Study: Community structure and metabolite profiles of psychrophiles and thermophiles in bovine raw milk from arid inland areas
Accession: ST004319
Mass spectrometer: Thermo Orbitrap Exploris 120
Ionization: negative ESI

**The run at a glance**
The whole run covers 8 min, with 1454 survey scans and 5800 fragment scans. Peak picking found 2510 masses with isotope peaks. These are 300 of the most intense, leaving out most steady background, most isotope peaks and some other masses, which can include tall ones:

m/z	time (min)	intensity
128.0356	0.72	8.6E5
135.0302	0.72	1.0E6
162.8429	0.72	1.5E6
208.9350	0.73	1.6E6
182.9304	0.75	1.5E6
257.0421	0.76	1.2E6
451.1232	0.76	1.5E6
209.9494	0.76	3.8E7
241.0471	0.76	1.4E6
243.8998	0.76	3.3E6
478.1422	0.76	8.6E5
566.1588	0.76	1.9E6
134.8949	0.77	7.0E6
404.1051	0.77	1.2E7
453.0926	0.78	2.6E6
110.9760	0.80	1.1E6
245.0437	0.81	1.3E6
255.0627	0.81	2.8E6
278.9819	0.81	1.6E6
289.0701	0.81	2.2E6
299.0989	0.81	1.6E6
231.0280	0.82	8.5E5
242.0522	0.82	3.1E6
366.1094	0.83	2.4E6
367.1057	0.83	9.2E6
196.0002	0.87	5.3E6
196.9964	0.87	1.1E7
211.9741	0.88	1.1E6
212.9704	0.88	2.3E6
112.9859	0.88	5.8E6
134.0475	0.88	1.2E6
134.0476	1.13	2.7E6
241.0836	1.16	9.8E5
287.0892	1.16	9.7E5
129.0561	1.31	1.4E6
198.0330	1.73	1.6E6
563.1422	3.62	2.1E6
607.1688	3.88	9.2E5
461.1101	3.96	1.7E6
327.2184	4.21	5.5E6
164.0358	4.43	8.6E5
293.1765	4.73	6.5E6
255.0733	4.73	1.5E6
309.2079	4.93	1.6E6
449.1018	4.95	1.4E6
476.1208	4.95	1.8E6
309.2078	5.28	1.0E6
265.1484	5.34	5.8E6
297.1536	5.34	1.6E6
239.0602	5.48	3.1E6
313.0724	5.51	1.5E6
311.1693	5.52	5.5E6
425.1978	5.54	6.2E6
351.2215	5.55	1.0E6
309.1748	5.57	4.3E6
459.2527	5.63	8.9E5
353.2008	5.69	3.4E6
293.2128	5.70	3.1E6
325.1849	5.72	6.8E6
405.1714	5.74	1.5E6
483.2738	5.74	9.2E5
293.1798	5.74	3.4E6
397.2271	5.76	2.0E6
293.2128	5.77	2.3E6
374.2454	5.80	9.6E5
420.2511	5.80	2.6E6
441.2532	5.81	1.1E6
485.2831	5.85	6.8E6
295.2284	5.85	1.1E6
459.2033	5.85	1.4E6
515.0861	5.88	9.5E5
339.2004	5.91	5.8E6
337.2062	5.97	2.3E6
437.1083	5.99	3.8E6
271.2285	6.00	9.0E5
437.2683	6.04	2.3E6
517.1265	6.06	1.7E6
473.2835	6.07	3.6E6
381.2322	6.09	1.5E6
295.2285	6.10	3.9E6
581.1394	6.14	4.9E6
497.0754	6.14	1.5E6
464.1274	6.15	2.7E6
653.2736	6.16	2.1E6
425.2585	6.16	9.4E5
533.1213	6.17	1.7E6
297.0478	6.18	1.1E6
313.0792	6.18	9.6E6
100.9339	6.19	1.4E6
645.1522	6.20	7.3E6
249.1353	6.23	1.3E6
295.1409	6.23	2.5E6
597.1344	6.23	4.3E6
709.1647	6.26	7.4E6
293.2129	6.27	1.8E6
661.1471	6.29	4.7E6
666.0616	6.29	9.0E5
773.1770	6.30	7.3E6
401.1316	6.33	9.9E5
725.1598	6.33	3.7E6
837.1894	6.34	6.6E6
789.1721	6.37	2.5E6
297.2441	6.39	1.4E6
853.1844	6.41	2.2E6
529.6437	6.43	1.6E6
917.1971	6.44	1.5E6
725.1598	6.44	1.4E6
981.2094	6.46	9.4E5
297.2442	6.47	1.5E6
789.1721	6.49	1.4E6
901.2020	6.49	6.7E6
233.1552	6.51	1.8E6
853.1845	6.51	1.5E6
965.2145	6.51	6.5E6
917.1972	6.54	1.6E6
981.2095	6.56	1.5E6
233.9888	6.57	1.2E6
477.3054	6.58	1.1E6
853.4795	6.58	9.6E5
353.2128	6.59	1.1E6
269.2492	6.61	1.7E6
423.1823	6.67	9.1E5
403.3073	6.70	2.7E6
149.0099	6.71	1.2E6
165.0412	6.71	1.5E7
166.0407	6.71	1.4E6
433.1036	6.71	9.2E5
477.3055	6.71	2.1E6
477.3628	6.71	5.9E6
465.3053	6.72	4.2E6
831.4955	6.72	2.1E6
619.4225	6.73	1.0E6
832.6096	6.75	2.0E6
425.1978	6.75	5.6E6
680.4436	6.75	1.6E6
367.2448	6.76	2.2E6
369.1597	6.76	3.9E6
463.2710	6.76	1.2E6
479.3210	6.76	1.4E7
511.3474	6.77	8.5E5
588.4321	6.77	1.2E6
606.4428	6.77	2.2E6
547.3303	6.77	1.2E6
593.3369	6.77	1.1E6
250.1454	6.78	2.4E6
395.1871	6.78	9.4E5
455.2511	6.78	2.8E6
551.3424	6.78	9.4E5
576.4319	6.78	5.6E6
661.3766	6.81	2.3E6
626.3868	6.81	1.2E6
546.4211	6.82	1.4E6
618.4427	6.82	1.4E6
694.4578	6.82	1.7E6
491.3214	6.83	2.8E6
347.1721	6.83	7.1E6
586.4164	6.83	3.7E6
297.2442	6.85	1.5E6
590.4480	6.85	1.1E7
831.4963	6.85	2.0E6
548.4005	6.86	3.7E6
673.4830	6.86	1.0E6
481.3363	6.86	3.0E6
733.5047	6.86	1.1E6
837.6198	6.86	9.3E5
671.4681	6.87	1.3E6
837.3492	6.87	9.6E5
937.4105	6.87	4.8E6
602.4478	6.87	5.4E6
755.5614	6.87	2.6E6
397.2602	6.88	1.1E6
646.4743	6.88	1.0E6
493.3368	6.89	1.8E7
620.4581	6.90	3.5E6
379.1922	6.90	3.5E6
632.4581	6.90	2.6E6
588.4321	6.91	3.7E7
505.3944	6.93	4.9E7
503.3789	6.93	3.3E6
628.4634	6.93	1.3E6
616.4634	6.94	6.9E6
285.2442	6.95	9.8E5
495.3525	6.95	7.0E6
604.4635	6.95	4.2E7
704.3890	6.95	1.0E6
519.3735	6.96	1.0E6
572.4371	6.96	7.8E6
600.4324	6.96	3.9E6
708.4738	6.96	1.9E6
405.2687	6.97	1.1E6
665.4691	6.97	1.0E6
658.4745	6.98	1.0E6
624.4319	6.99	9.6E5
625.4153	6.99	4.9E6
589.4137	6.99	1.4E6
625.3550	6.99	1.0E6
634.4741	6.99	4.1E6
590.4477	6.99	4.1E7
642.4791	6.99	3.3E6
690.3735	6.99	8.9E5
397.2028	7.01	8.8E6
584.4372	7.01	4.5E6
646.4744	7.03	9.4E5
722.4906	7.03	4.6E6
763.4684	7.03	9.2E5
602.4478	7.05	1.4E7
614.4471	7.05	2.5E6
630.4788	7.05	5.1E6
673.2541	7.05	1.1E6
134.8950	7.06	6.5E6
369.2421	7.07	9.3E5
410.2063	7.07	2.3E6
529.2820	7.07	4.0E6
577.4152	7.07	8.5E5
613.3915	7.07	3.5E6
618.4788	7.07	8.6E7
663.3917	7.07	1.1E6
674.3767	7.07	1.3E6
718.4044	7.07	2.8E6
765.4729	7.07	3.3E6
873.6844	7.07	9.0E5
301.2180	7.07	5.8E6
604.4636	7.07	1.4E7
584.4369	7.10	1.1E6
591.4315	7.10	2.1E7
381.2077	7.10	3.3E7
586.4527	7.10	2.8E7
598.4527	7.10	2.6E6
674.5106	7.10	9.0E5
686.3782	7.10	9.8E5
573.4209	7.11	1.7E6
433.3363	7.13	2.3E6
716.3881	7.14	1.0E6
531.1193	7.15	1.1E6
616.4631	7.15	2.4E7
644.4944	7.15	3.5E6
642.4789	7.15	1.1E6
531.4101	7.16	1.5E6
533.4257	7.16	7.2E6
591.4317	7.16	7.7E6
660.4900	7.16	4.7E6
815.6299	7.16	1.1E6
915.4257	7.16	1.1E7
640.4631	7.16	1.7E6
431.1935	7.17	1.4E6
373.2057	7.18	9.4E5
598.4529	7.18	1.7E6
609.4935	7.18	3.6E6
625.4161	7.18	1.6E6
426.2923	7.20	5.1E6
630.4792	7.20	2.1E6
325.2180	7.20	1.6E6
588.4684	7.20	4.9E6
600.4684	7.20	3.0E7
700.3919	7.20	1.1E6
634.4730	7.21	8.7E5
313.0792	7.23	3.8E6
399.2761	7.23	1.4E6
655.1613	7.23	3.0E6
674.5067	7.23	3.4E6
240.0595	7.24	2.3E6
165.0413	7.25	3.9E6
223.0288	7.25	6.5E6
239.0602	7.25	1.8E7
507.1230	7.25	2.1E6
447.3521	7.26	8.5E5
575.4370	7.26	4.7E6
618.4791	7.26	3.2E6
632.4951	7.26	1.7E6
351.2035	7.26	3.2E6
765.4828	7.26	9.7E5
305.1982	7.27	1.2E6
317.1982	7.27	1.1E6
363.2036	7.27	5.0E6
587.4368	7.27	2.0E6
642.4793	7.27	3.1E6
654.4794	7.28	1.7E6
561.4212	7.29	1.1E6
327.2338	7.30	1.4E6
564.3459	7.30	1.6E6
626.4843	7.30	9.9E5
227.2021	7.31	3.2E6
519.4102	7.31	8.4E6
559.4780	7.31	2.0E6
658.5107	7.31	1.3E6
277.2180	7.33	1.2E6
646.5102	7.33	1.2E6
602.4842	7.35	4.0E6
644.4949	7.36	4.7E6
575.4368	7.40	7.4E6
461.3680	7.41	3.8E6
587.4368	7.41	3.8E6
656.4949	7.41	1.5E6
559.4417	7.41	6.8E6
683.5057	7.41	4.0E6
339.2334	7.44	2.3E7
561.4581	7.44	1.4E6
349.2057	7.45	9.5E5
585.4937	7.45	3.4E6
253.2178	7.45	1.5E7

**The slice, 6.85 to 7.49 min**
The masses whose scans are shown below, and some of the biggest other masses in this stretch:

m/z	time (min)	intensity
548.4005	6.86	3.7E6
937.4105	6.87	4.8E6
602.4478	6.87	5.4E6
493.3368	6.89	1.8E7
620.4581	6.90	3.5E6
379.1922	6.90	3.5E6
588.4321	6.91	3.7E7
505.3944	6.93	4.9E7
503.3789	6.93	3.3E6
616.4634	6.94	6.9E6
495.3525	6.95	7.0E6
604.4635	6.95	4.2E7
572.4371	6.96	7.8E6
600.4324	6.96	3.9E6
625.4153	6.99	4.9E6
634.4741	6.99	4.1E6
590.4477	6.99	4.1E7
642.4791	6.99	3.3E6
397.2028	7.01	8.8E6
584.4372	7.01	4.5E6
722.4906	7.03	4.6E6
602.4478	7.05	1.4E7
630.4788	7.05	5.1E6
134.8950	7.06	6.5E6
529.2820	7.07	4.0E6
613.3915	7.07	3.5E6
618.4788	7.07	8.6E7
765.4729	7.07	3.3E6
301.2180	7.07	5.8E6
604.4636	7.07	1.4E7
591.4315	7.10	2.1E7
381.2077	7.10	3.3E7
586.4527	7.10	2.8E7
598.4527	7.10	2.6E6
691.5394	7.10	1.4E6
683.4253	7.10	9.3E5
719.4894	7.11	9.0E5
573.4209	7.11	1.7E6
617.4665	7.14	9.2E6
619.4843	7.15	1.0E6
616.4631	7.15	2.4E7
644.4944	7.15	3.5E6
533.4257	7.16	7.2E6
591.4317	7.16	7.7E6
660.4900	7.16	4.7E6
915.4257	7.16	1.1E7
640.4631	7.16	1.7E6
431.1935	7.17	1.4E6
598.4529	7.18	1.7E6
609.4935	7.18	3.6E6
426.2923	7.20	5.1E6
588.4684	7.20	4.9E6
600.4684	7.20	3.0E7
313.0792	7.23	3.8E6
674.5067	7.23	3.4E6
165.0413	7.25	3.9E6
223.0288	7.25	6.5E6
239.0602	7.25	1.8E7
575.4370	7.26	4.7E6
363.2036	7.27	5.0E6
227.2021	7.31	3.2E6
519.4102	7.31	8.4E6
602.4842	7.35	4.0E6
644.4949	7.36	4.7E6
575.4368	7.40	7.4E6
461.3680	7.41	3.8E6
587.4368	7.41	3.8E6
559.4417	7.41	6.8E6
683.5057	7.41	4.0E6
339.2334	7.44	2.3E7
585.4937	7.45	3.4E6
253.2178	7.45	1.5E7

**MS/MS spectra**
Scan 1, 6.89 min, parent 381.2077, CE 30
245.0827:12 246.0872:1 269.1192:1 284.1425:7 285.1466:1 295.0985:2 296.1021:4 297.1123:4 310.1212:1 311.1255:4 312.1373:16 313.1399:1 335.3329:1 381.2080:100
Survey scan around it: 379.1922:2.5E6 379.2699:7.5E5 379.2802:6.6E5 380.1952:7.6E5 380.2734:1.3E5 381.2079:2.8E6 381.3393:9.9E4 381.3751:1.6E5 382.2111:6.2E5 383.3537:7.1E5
Composition C24H29O4-; not identified further.
Assigned peaks: 245.0827 C14H13O4-; 269.1192 C17H17O3-; 284.1425 C18H20O3-•; 295.0985 C18H15O4- (C6H14 lost); 312.1373 C19H20O4-•; 381.2080 precursor

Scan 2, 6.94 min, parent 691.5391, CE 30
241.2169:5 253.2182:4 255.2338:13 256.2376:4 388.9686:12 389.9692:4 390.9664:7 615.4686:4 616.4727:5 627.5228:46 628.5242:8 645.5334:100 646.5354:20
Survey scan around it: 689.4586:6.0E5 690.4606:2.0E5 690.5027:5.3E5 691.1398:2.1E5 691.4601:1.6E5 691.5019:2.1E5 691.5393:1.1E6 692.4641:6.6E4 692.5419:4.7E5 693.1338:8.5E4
Likely inorganic or metal-containing ion.

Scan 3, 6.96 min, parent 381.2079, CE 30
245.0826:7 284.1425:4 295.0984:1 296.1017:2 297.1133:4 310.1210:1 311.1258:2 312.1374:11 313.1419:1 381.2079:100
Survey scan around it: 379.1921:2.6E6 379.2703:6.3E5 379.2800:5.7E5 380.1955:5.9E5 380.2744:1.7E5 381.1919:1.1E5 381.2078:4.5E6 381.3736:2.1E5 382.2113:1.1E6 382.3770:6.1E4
Composition C24H29O4-; not identified further.
Assigned peaks: 245.0826 C14H13O4-; 284.1425 C18H20O3-•; 295.0984 C18H15O4- (C6H14 lost); 297.1133 C18H17O4- (C6H12 lost); 312.1374 C19H20O4-•; 381.2079 precursor

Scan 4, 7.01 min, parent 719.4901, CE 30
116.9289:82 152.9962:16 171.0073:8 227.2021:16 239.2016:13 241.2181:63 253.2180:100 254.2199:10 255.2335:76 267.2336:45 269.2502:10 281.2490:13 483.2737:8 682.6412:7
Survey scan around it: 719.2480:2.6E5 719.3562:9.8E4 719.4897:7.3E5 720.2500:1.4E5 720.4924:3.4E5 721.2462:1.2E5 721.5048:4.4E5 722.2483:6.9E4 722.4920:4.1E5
Lipid: PG 32:1 (C38H73O10P, [M-H]-). Only the total of carbons and double bonds is known.
Assigned peaks: 152.9962 C3H6O5P-; 171.0073 C3H8O6P-; 227.2021 C14H27O2-; 239.2016 C15H27O2-; 241.2181 C15H29O2-; 253.2180 C16H29O2-; 255.2335 C16H31O2-; 267.2336 C17H31O2-; 269.2502 C17H33O2-; 281.2490 C18H33O2-; 483.2737 C22H44O9P-

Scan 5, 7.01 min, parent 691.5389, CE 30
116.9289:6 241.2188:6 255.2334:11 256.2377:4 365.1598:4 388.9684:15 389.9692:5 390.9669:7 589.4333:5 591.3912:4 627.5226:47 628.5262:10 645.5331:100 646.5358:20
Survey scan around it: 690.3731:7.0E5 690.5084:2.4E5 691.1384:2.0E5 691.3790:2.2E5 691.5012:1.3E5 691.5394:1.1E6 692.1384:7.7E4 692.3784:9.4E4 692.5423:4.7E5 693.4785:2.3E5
Likely inorganic or metal-containing ion.

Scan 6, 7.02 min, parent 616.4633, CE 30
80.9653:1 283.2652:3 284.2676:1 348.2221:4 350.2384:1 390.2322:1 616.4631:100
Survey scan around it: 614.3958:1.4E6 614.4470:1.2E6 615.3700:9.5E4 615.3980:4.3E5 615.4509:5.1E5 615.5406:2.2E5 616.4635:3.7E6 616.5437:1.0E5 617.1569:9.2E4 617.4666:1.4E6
Ion C34H66NO6S-, likely [M-H]- of C34H67NO6S; structure open. Class: Fatty Acyls.
Assigned peaks: 80.9653 HO3S-; 283.2652 C18H35O2-; 348.2221 C17H34NO4S-; 350.2384 C17H36NO4S-; 390.2322 C19H36NO5S-; 616.4631 precursor
Ranked candidates for C34H67NO6S [M-H]-: 0.49 Flavocristamide A, CC(C)CCCCCCCCCC=CC(O)C(CS(=O)(=O)O)NC(=O)CC(O)CCCCCCCCCCCC(C)C; 0.08 CCCCCCCCCCCCC=CC(O)C(CS(=O)(=O)O)NC(=O)C(O)CCCCCCCCCCCCCCC; 0.43 other

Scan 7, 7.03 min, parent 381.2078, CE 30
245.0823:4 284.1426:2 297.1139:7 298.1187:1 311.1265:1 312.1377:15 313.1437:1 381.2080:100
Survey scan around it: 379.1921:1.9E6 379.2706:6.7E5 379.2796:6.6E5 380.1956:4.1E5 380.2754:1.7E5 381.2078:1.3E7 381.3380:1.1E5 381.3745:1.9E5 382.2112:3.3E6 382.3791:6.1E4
Composition C24H29O4-; not identified further.
Assigned peaks: 245.0823 C14H13O4-; 284.1426 C18H20O3-•; 297.1139 C18H17O4- (C6H12 lost); 312.1377 C19H20O4-•; 381.2080 precursor

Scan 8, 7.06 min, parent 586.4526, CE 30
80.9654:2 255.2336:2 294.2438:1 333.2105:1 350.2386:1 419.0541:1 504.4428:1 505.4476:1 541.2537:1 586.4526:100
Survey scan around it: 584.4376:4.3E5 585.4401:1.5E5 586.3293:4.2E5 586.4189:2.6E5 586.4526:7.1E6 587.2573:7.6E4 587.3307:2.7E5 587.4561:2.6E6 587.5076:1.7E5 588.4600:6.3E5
Tentative composition C33H64NO5S-.
Assigned peaks: 80.9654 HO3S-; 255.2336 C16H31O2-; 294.2438 C18H32NO2-; 333.2105 C17H33O4S-; 350.2386 C17H36NO4S-; 504.4428 C32H58NO3-; 586.4526 precursor
Ranked candidates for C33H65NO5S [M-H]-: 0.20 CCCCCCC=CCCCCCCCC(=O)NC(CS(=O)(=O)O)C(O)CCCCCCCCCCCCCC; 0.04 CCCC=CCCCCCCCC(=O)NC(CS(=O)(=O)O)C(O)CCCCCCCCCCCCCCCCC; 0.76 other

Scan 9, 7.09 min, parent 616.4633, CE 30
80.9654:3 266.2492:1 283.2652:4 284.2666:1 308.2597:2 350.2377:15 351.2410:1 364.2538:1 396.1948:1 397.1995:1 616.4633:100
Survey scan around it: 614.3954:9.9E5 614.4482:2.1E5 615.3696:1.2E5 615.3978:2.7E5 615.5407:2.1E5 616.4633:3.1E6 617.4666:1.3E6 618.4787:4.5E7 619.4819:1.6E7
Ion C34H66NO6S-, likely [M-H]- of C34H67NO6S; structure open. Class: Fatty Acyls.
Assigned peaks: 80.9654 HO3S-; 283.2652 C18H35O2-; 308.2597 C19H34NO2-; 350.2377 C17H36NO4S-; 364.2538 C18H38NO4S-; 616.4633 precursor
Ranked candidates for C34H67NO6S [M-H]-: 0.06 CC(C)CCCCCCCC=CCCC(O)CC(=O)NC(CS(=O)(=O)O)C(O)CCCCCCCCCCCC(C)C; 0.04 CCCCCCCCCC=CCCCCC(O)C(=O)NC(CS(=O)(=O)O)C(O)CCCCCCCCCCCCCC (in silico); 0.90 other

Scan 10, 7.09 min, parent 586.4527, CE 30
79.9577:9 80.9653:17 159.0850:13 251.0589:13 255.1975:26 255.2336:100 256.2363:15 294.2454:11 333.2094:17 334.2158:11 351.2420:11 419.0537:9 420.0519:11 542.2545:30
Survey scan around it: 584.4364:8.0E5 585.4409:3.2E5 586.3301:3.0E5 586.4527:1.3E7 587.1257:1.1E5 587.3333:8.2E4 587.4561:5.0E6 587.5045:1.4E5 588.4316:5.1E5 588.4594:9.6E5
Ion C33H64NO5S-, likely [M-H]- of C33H65NO5S; structure open. Class: Fatty Acyls. A better scan would help confirm this.
Assigned peaks: 80.9653 HO3S-; 159.0850 C8H15OS-; 255.1975 C15H27O3-; 255.2336 C16H31O2-; 294.2454 C18H32NO2-
Ranked candidates for C33H65NO5S [M-H]-: 0.04 CCCCCCCCCCCCC=CC(O)C(CS(=O)(=O)O)NC(=O)CCCCCCCCCCCCCCC; 0.04 CCCCCCCCCCCCCC=CC(O)C(CS(=O)(=O)O)NC(=O)CCCCCCCCCCCCCC; 0.03 CCCCCCCCCC=CC(O)C(CS(=O)(=O)O)NC(=O)CCCCCCCCCCCCCCCCCC; 0.89 other

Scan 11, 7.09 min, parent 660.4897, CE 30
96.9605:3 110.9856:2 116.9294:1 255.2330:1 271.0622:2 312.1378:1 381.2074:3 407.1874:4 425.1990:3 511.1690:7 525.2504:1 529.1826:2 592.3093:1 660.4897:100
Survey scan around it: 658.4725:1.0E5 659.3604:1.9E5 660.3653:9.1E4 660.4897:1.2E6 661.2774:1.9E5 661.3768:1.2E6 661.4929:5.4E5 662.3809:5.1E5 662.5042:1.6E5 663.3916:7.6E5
Tentative composition C36H70NO7S-. This ion alone may not settle the call.

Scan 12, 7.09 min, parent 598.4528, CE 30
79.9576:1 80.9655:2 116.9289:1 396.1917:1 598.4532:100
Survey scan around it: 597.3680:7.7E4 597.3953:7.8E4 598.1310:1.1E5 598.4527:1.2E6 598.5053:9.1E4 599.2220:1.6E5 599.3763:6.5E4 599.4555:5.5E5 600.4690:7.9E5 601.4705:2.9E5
Tentative composition C34H64NO5S-.
Assigned peaks: 80.9655 HO3S-; 598.4532 precursor
Ranked candidates for C34H65NO5S [M-H]-: 0.28 N-(3E-hexadecenoyl)-deoxysphing-4-enine-1-sulfonate, CCCCCCCCCCCCC=CCC(=O)NC(CS(=O)(=O)O)C(O)C=CCCCCCCCCCCCCC; 0.72 other

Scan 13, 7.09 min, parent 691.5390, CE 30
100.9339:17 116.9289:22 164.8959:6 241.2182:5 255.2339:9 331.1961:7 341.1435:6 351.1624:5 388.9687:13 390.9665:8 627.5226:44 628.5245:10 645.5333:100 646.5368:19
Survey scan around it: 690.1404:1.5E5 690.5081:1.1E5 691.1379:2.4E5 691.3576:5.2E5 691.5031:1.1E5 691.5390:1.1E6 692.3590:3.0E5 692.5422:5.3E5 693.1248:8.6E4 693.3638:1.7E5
Likely inorganic or metal-containing ion.

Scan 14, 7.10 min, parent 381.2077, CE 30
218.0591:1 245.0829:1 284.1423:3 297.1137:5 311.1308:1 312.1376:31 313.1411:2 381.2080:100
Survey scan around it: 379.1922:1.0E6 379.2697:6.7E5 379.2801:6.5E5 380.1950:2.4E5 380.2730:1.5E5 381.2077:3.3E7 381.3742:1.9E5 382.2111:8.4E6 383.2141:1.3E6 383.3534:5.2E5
Composition C24H29O4-; not identified further.
Assigned peaks: 284.1423 C18H20O3-•; 297.1137 C18H17O4- (C6H12 lost); 312.1376 C19H20O4-•; 381.2080 precursor

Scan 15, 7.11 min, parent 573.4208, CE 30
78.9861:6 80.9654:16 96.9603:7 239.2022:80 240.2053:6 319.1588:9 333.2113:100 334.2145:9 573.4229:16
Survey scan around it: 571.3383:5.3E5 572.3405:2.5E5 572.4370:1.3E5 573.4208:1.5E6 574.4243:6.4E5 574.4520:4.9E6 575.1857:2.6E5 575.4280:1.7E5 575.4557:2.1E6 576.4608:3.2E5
Formula candidates: C32H61O6S-, score 0.85. Assuming C32H61O6S-: peaks explained: 333.2113 C17H33O4S-, 319.1588 C15H27O5S-, 239.2022 C15H27O2-, 96.9603 HO4S-, 80.9654 HO3S-, 78.9861 CH3O2S-.

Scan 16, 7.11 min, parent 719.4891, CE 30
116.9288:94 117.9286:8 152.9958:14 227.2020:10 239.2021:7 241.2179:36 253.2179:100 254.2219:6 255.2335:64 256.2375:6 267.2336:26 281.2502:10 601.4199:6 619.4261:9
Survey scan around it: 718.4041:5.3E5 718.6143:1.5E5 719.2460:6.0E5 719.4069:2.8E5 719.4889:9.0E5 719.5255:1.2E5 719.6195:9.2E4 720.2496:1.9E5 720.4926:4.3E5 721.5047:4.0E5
Composition C38H72O10P-; not identified further. Class: Glycerophospholipids.
Assigned peaks: 152.9958 C3H6O5P-; 227.2020 C14H27O2-; 239.2021 C15H27O2-; 241.2179 C15H29O2-; 253.2179 C16H29O2-; 255.2335 C16H31O2-; 267.2336 C17H31O2-; 281.2502 C18H33O2-

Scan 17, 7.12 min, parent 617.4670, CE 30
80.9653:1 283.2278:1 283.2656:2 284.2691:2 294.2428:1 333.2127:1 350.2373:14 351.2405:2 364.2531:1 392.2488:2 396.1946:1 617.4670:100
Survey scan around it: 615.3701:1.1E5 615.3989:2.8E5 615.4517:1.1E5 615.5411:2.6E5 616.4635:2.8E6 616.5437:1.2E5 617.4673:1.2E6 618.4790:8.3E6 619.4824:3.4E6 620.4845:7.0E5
Ion C34H66NO6S-, likely [M-H]- of C34H67NO6S; structure open. Class: Fatty Acyls. The selected precursor is its M+1 isotope peak.

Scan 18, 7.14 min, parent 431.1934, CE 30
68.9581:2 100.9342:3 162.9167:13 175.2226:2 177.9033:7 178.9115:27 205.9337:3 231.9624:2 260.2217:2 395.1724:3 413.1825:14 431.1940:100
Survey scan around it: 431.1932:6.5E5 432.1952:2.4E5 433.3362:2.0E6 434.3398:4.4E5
Losses from the precursor: H2O to 413.1825, 2 H2O to 395.1724.

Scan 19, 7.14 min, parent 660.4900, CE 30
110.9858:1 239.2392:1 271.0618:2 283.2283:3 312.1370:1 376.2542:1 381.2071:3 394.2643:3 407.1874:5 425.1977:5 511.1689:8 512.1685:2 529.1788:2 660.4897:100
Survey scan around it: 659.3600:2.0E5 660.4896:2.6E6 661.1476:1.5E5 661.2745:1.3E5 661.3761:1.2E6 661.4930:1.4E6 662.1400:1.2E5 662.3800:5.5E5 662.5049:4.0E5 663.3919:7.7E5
Tentative composition C36H70NO7S-. This ion alone may not settle the call.

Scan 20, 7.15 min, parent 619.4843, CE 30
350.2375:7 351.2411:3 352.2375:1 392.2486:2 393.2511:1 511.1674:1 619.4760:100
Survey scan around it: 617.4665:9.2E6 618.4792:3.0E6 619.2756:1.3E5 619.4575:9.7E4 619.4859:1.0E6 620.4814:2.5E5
Ion C34H68NO6S-, likely [M-H]- of C34H69NO6S; structure open. The selected precursor is its M+1 isotope peak.

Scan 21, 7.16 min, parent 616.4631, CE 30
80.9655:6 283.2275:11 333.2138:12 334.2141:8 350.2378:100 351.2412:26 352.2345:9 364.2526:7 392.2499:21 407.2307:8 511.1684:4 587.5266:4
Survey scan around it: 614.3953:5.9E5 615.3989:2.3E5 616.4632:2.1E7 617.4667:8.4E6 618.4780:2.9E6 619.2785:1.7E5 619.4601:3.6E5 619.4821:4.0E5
Tentative composition C34H66NO6S-. Class: Fatty Acyls.
Assigned peaks: 80.9655 HO3S-; 333.2138 C20H31NOS-•; 350.2378 C17H36NO4S-; 364.2526 C18H38NO4S-; 392.2499 C19H38NO5S-
Ranked candidates for C34H67NO6S [M-H]-: 0.12 CC(C)CCCCCCCC=CCCC(O)CC(=O)NC(CS(=O)(=O)O)C(O)CCCCCCCCCCCC(C)C; 0.88 other

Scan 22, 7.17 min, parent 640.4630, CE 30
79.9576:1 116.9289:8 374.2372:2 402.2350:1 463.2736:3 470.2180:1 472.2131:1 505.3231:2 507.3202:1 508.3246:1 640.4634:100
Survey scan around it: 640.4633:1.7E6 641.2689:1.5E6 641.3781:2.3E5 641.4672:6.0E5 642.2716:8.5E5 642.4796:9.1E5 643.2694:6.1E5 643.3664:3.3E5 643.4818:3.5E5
Composition C34H67NNaO6S-; not identified further. This ion alone may not settle the call.

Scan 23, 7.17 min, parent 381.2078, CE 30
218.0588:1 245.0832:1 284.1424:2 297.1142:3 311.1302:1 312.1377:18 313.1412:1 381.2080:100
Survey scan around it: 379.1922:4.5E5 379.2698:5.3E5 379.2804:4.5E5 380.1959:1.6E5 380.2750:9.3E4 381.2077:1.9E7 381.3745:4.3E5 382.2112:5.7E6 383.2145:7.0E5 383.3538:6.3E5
Composition C24H29O4-; not identified further.
Assigned peaks: 245.0832 C14H13O4-; 284.1424 C18H20O3-•; 297.1142 C18H17O4- (C6H12 lost); 311.1302 C19H19O4- (C5H10 lost); 312.1377 C19H20O4-•; 381.2080 precursor

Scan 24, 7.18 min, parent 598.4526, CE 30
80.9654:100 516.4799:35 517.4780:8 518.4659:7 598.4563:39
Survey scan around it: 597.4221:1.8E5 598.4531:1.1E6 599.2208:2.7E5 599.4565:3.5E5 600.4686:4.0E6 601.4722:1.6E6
Tentative composition C34H64NO5S-.
Assigned peaks: 80.9654 HO3S-; 516.4799 C34H62NO2- (H2O3S lost); 598.4563 precursor

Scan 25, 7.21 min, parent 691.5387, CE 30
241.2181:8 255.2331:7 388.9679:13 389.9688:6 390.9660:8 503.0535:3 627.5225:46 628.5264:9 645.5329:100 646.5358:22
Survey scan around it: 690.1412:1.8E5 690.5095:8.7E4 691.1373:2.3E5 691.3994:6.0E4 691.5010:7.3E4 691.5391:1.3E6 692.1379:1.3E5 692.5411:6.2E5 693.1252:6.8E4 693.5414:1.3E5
Likely inorganic or metal-containing ion.

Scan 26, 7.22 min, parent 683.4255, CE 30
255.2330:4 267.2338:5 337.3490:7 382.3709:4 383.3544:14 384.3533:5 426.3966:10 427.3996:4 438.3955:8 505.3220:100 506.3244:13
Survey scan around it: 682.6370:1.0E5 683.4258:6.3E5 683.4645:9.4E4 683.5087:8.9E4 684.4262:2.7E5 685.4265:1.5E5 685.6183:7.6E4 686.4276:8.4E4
Formula candidates: C34H59N4O10-, score 0.21.

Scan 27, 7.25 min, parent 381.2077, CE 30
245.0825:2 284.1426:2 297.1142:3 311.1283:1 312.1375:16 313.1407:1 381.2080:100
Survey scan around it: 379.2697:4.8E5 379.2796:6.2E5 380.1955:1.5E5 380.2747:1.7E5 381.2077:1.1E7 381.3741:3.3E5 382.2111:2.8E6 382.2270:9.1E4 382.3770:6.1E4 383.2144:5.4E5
Ion C24H29O4-, likely [M-H]- of C24H30O4; structure open.
Assigned peaks: 245.0825 C14H13O4-; 284.1426 C18H20O3-•; 297.1142 C18H17O4- (C6H12 lost); 312.1375 C19H20O4-•; 381.2080 precursor

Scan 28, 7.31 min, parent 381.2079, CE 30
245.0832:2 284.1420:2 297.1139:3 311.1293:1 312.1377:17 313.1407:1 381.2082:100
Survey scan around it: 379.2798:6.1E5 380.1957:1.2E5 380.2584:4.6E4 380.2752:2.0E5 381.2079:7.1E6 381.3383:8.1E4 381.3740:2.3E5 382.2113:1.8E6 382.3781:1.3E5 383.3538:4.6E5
Composition C24H29O4-; not identified further.
Assigned peaks: 245.0832 C14H13O4-; 284.1420 C18H20O3-•; 297.1139 C18H17O4- (C6H12 lost); 311.1293 C19H19O4- (C5H10 lost); 312.1377 C19H20O4-•; 381.2082 precursor

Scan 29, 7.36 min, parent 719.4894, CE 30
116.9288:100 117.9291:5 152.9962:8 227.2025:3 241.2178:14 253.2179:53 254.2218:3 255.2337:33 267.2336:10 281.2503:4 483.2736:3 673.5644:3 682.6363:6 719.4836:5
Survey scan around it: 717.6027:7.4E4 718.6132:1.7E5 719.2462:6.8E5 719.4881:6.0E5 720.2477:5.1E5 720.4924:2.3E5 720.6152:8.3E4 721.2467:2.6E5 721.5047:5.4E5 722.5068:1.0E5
Composition C38H72O10P-; not identified further. Class: Glycerophospholipids. The spectrum may be mixed.
Assigned peaks: 152.9962 C3H6O5P-; 241.2178 C15H29O2-; 253.2179 C16H29O2-; 255.2337 C16H31O2-; 267.2336 C17H31O2-; 719.4836 precursor

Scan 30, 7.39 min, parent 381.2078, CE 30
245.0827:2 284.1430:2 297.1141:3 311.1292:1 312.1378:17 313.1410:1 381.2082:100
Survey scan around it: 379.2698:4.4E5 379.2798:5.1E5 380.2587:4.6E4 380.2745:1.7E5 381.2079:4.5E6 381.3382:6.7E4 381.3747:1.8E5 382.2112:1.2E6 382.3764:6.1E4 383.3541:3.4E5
Composition C24H29O4-; not identified further.
Assigned peaks: 245.0827 C14H13O4-; 284.1430 C18H20O3-•; 297.1141 C18H17O4- (C6H12 lost); 311.1292 C19H19O4- (C5H10 lost); 312.1378 C19H20O4-•; 381.2082 precursor

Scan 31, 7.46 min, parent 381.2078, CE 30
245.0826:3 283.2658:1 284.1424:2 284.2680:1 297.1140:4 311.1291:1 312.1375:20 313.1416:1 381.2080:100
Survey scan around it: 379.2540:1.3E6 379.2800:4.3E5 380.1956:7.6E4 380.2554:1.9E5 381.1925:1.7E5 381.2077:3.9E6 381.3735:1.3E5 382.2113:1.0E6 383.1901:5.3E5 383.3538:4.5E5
Composition C24H29O4-; not identified further.
Assigned peaks: 245.0826 C14H13O4-; 284.1424 C18H20O3-•; 297.1140 C18H17O4- (C6H12 lost); 311.1291 C19H19O4- (C5H10 lost); 312.1375 C19H20O4-•; 381.2080 precursor

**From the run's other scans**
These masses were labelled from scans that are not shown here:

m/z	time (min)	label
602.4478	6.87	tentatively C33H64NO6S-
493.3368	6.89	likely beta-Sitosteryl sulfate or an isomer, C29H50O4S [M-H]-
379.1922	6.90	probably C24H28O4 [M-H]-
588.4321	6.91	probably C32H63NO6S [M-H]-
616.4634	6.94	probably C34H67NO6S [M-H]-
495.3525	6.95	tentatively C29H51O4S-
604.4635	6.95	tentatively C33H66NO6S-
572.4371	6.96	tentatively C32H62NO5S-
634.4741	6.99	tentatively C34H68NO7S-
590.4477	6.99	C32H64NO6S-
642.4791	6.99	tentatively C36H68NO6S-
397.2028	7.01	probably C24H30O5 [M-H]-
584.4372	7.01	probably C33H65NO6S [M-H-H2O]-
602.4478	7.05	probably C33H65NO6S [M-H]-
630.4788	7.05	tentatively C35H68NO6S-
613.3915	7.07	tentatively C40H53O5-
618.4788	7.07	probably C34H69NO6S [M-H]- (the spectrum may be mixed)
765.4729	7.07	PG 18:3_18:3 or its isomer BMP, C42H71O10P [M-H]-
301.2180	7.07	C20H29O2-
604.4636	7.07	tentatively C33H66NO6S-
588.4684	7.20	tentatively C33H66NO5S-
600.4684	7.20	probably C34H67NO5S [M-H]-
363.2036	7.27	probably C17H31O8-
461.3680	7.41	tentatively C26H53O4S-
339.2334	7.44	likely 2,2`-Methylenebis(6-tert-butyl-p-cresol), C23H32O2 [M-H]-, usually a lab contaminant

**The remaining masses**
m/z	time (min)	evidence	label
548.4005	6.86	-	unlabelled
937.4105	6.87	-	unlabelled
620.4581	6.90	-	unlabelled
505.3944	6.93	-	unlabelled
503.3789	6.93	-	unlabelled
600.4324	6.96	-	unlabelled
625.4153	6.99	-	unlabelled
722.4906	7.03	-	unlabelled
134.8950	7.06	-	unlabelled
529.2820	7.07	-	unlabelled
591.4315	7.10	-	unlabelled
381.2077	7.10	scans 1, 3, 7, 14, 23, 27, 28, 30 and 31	probably C24H30O4 [M-H]-
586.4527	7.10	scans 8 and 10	probably C33H65NO5S [M-H]-
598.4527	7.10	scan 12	tentatively C34H64NO5S-
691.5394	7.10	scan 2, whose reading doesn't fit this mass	unlabelled
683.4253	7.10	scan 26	unlabelled
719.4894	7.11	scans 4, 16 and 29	PG 32:1 or its isomer BMP, C38H73O10P [M-H]-
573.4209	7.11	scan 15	unlabelled
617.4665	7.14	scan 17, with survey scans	probably an isotope peak of 616.4631
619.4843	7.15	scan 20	perhaps an isotope peak of C34H68NO6S-
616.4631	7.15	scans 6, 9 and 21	probably C34H67NO6S [M-H]-
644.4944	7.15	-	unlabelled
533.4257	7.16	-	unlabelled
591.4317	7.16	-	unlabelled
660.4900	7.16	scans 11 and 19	tentatively C36H70NO7S-
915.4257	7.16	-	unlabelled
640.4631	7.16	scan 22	probably C34H67NNaO6S-
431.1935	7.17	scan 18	unlabelled
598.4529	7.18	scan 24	tentatively C34H64NO5S-
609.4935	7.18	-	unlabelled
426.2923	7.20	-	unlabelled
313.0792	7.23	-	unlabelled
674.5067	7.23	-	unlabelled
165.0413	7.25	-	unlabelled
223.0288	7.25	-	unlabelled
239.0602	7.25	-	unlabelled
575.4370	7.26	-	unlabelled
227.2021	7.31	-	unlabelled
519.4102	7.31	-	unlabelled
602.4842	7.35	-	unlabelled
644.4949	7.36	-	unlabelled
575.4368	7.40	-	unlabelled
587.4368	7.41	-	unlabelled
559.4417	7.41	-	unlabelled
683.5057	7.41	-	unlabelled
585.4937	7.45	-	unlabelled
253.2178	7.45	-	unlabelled